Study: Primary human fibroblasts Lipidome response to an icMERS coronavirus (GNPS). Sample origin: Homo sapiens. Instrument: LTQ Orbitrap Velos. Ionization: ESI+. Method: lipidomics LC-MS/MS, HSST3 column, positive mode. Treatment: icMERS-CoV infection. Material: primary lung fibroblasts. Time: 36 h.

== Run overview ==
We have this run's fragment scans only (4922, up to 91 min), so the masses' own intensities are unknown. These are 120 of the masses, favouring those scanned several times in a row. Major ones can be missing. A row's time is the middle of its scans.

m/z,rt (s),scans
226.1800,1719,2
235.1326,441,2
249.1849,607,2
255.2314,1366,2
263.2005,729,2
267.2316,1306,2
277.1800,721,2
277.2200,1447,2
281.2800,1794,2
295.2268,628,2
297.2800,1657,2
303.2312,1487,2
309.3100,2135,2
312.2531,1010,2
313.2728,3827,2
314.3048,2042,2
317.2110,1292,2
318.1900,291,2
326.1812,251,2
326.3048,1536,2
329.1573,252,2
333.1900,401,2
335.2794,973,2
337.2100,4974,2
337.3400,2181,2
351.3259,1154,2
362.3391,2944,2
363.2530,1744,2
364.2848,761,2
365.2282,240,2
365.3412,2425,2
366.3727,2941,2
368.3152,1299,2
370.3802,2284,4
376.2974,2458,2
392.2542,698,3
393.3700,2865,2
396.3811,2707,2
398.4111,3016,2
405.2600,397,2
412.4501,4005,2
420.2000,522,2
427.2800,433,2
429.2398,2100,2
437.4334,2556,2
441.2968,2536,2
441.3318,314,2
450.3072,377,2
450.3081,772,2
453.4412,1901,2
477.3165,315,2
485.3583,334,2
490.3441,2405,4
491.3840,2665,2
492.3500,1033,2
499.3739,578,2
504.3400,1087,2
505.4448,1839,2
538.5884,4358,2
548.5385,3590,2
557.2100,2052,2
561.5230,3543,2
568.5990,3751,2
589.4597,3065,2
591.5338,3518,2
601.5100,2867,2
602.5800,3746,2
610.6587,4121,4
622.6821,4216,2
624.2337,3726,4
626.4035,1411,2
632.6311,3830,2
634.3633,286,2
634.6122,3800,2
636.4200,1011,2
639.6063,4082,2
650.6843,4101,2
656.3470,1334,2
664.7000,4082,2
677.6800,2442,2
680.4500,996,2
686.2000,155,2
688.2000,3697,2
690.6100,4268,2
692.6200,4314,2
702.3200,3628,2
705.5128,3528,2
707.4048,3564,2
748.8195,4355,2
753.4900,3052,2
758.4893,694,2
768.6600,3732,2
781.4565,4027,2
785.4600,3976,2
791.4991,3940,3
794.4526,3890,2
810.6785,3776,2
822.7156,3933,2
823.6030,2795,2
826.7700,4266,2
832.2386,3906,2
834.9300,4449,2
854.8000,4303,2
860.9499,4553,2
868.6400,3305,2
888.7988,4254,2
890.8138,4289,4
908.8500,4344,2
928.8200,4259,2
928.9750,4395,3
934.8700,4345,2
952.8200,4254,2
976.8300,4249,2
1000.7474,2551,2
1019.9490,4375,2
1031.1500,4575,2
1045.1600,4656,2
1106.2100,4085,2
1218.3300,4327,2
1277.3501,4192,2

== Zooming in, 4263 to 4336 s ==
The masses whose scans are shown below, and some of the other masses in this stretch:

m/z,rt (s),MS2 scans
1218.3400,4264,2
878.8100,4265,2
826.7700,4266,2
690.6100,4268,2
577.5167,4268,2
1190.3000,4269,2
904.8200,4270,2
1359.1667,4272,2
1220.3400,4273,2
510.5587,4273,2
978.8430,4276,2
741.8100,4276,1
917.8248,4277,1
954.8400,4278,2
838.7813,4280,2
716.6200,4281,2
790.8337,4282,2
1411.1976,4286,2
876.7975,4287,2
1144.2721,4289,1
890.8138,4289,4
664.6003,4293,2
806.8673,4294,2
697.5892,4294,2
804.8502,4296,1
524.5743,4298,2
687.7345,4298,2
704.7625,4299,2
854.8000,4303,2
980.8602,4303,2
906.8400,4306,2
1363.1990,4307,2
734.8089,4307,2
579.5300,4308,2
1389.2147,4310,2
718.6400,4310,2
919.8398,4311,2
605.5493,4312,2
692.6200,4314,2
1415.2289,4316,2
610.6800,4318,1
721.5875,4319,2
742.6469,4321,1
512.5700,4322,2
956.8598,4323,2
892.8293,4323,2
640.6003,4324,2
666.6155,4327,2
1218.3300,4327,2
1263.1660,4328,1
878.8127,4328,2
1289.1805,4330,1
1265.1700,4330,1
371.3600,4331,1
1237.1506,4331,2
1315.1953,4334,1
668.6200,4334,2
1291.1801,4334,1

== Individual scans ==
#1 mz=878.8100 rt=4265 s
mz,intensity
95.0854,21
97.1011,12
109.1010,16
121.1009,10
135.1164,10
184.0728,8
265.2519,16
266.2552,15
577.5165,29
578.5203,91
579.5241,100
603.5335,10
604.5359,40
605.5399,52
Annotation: Composition C55H108NO6+; not identified further. Class: Glycerolipids. This scan alone may not settle the call.
Fragment ions:
- 95.0854: C7H11+
- 97.1011: C7H13+
- 109.1010: C8H13+
- 121.1009: C9H13+
- 135.1164: C10H15+
- 265.2519: C18H33O+
- 577.5165: C37H69O4+

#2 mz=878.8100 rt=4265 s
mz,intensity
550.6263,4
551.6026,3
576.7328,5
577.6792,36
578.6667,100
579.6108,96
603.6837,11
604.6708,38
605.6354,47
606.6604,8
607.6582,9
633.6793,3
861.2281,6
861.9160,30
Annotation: Composition C55H108NO6+; not identified further. This scan alone may not settle the call.

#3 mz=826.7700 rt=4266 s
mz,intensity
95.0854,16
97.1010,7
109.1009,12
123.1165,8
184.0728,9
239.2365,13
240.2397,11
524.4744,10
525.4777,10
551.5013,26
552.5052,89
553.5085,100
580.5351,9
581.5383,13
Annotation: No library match. No formula scored well. Low-mass fragments fit 123.1165 C9H15+, 109.1009 C8H13+, 97.1010 C7H13+, 95.0854 C7H11+.

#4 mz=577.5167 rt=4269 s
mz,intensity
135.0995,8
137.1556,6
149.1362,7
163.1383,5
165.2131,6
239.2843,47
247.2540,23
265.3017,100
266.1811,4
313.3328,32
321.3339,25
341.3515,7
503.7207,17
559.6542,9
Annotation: Composition C37H69O4+; not identified further. This scan alone may not settle the call.

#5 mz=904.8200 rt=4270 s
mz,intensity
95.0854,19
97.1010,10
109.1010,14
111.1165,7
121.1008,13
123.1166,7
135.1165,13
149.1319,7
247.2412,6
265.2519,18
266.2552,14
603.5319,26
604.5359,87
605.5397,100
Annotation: Tentative composition C57H108NO6+. The selected precursor is its M+2 isotope peak.

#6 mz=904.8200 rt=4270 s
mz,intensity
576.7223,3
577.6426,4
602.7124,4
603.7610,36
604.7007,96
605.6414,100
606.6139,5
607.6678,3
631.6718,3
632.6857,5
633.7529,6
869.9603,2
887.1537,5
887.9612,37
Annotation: Composition C57H108NO6+; not identified further. The selected precursor is its M+2 isotope peak.

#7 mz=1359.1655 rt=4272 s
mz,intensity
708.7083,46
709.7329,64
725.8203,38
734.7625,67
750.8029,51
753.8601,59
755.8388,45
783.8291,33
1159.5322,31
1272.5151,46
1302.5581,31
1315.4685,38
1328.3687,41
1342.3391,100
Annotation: Tentative composition C94H152NO4+. Another ion of the same compound would help confirm this. Some main peaks are unassigned, so the spectrum may be mixed.

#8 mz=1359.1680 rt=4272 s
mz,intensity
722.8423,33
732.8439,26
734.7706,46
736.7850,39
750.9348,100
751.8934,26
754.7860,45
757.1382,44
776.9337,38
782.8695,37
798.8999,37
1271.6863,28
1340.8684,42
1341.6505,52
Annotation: Tentative composition C94H152NO4+. Another ion of the same compound would help confirm this. Some main peaks are unassigned, so the spectrum may be mixed.

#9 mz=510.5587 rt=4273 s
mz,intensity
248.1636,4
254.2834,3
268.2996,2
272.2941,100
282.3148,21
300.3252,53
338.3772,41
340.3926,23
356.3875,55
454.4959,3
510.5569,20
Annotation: C34H72NO+; most likely C34H72NO as [M]+. No structure assigned.
Ranked candidates for C34H72NO [M]+:
- CCCCCCCCCCCCCCCCC[N+](CCO)(CCCC)CCCCCCCCCCC (in silico), p=0.14
- other, p=0.86
Fragment ions:
- 272.2941: C17H38NO+
- 282.3148: C19H40N+
- 300.3252: C19H42NO+
- 338.3772: C23H48N+
- 340.3926: C23H50N+
- 356.3875: C23H50NO+
- 510.5569: C34H72NO+ precursor

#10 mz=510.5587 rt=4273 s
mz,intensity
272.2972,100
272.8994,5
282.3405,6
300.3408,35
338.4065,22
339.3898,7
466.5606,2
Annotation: Composition C34H72NO+; not identified further. This scan alone may not settle the call.

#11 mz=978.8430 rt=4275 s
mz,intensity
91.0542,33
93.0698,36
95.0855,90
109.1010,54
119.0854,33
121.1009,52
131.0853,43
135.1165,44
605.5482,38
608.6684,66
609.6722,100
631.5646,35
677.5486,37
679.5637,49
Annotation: Tentative composition C63H112NO6+. Class: Glycerolipids.
Fragment ions:
- 91.0542: C7H7+
- 93.0698: C7H9+
- 95.0855: C7H11+
- 109.1010: C8H13+
- 119.0854: C9H11+
- 121.1009: C9H13+
- 131.0853: C10H11+
- 135.1165: C10H15+
- 605.5482: C39H73O4+
- 608.6684: C41H86NO+
- 631.5646: C41H75O4+
- 677.5486: C45H73O4+
- 679.5637: C45H75O4+

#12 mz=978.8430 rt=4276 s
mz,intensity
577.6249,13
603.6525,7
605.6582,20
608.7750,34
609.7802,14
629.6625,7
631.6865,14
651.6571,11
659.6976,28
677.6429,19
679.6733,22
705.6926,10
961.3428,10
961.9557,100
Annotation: Tentative composition C63H112NO6+.

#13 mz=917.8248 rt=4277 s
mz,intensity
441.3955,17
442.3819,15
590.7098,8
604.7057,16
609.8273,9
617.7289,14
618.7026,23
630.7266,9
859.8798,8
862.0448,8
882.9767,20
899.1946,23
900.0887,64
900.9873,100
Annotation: Tentative composition C57H109N2O6+. Another ion of the same compound would help confirm this.

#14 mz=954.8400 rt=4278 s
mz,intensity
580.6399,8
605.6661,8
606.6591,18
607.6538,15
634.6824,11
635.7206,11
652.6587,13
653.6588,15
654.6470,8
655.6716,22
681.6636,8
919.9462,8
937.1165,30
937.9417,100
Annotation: Tentative composition C61H112NO6+. This scan alone may not settle the call. Some main peaks are unassigned, so the spectrum may be mixed.

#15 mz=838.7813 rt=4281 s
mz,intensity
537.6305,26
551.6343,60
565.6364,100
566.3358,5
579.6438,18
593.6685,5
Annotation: Composition C52H104NO6+; not identified further. This scan alone may not settle the call.

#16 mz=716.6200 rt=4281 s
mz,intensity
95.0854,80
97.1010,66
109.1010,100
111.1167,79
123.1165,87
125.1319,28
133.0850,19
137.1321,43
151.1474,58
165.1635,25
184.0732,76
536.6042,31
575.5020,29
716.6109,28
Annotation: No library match. Ranked ion formulas (unconfirmed): C45H82NO5+ 0.38. Low-mass fragments fit 165.1635 C12H21+, 137.1321 C10H17+, 125.1319 C9H17+, 123.1165 C9H15+, 111.1167 C8H15+, 109.1010 C8H13+, 97.1010 C7H13+, 95.0854 C7H11+.

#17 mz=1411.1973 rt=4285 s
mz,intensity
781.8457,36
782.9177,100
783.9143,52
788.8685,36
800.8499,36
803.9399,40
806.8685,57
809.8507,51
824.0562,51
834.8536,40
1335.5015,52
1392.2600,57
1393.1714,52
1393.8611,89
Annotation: Tentative composition C98H156NO4+. Another ion of the same compound would help confirm this. Some main peaks are unassigned, so the spectrum may be mixed.

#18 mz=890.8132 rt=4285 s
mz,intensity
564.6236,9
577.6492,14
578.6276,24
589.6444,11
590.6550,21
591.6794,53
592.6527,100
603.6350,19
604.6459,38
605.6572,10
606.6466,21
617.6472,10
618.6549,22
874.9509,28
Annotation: Tentative composition C56H108NO6+.
Fragment ions:
- 590.6550: C41H84N+
- 591.6794: C42H87+
- 605.6572: C42H85O+
- 618.6549: C42H84NO+

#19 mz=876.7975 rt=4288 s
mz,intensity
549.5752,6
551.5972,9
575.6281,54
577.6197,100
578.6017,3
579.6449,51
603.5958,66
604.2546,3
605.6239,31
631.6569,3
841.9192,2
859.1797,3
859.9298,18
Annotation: Tentative composition C55H106NO6+.

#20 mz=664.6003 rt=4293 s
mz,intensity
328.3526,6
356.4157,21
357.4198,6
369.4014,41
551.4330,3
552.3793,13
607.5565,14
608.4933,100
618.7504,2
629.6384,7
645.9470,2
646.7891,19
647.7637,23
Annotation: Reads as inorganic or metal-containing ion. This scan alone may not settle the call.

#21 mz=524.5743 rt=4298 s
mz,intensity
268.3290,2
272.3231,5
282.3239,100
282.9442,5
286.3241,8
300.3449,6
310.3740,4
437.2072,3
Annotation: Composition C35H74NO+; not identified further. This scan alone may not settle the call.

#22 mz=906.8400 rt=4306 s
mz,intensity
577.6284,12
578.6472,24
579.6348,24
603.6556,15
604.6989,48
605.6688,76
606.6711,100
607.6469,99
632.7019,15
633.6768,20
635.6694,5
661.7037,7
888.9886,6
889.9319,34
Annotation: Tentative composition C57H112NO6+. This scan alone may not settle the call.

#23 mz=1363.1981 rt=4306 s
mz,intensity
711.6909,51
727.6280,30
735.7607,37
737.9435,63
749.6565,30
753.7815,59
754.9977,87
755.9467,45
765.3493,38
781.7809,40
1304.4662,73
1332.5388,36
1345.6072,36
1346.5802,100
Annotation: Tentative composition C94H156NO4+. Another ion of the same compound would help confirm this. Some main peaks are unassigned, so the spectrum may be mixed.

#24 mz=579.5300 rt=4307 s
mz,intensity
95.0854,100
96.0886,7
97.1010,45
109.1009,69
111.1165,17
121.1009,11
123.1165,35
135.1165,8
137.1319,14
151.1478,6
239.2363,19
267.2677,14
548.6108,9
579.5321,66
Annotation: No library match. Ranked ion formulas (unconfirmed): C37H71O4+ 0.27. Low-mass fragments fit 151.1478 C11H19+, 137.1319 C10H17+, 135.1165 C10H15+, 123.1165 C9H15+, 121.1009 C9H13+, 111.1165 C8H15+, 109.1009 C8H13+, 97.1010 C7H13+, 95.0854 C7H11+.

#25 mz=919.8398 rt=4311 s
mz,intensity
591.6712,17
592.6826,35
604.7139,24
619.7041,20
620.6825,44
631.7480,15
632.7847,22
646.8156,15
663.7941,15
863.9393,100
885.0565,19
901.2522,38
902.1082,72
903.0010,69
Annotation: Tentative composition C57H111N2O6+. Another ion of the same compound would help confirm this.

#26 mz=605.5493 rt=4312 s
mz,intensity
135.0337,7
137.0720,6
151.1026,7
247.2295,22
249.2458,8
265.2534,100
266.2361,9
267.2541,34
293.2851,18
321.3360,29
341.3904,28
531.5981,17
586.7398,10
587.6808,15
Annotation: Composition C39H73O4+; not identified further. This scan alone may not settle the call.

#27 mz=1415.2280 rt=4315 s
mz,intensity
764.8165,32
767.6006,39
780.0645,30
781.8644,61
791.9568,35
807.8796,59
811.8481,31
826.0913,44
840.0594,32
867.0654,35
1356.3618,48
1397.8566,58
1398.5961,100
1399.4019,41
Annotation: Tentative composition C98H160NO4+. Another ion of the same compound would help confirm this. Some main peaks are unassigned, so the spectrum may be mixed.

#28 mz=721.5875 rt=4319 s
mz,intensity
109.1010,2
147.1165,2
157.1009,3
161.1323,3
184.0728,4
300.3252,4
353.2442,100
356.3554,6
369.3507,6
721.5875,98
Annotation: Tentatively the lipid CE 22:5 (C49H78O2, [M+Na]+).

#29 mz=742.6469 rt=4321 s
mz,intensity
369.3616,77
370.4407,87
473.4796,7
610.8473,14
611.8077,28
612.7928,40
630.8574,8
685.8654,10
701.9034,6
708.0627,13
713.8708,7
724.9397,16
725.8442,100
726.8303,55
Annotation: Composition C51H84NO2+; not identified further. This scan alone may not settle the call.

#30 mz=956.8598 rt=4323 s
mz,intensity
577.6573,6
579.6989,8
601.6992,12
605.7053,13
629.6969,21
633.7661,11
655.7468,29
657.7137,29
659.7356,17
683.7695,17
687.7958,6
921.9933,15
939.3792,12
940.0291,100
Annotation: Tentative composition C61H114NO6+. This scan alone may not settle the call.

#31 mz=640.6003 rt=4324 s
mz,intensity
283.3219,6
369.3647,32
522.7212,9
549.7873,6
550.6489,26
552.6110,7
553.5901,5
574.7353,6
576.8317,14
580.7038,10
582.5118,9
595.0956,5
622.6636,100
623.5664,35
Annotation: Tentative composition C43H78NO2+. This scan alone may not settle the call.

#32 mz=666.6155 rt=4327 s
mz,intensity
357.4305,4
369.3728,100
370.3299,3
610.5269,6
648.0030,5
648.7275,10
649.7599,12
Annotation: Likely the lipid CE 18:2 (C45H76O2, [M+NH4]+). This scan alone may not settle the call.
Fragment ions:
- 369.3728: C24H49O2+

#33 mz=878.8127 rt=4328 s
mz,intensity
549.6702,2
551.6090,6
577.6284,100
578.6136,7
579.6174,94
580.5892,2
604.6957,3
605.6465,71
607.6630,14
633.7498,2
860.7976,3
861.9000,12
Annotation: Composition C55H108NO6+; not identified further. Class: Glycerolipids. This scan alone may not settle the call.
Fragment ions:
- 551.6090: C38H79O+
- 577.6284: C40H81O+

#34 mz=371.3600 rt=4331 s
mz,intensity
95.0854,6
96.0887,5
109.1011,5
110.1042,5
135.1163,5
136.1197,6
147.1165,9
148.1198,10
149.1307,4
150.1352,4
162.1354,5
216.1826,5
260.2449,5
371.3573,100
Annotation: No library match. No formula scored well. Low-mass fragments fit 147.1165 C11H15+, 135.1163 C10H15+, 109.1011 C8H13+, 95.0854 C7H11+.

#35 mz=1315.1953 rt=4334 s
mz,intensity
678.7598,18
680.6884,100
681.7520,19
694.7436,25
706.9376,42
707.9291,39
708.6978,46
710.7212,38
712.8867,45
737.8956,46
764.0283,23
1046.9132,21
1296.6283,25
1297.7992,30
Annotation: Tentative composition C90H156NO4+. Another ion of the same compound would help confirm this. Some main peaks are unassigned, so the spectrum may be mixed.

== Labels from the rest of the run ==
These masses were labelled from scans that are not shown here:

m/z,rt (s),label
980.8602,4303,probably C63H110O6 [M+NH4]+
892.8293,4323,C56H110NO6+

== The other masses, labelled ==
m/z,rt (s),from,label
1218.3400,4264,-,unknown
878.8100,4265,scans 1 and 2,probably C55H108NO6+
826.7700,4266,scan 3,unknown
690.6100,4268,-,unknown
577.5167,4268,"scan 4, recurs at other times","probably C37H69O4+ (perhaps background, or a peak's tail)"
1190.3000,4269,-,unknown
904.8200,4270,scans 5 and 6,perhaps an isotope peak of C57H108NO6+
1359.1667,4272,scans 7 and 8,tentatively C94H152NO4+ (the spectrum may be mixed)
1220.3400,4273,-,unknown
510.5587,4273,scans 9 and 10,probably C34H72NO [M]+
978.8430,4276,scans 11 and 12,tentatively C63H112NO6+
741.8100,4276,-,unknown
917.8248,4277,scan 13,tentatively C57H109N2O6+
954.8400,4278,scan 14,tentatively C61H112NO6+ (the spectrum may be mixed)
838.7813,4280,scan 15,probably C52H104NO6+
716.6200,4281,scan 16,unknown
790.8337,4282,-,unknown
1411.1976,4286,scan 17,tentatively C98H156NO4+ (the spectrum may be mixed)
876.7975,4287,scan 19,tentatively C55H106NO6+
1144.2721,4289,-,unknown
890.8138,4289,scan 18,tentatively C56H108NO6+
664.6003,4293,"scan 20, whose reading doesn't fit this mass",unknown
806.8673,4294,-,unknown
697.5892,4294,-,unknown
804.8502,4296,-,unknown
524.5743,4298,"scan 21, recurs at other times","probably C35H74NO+ (perhaps background, or a peak's tail)"
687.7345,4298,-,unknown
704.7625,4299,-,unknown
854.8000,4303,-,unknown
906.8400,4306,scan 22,tentatively C57H112NO6+
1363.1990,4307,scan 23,tentatively C94H156NO4+ (the spectrum may be mixed)
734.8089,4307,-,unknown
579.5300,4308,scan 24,unknown
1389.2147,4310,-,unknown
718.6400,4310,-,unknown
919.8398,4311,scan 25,tentatively C57H111N2O6+
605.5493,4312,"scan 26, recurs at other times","probably C39H73O4+ (perhaps background, or a peak's tail)"
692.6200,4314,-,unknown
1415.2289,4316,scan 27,tentatively C98H160NO4+ (the spectrum may be mixed)
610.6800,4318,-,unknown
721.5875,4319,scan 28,"tentatively CE 22:5, C49H78O2 [M+Na]+"
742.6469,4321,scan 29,probably C51H84NO2+
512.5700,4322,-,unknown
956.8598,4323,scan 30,tentatively C61H114NO6+
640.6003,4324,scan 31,tentatively C43H78NO2+
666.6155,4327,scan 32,"likely CE 18:2, C45H76O2 [M+NH4]+"
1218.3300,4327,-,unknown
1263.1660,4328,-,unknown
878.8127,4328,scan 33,probably C55H108NO6+
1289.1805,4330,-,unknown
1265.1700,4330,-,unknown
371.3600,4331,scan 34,unknown
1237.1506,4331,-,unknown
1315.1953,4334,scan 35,tentatively C90H156NO4+ (the spectrum may be mixed)
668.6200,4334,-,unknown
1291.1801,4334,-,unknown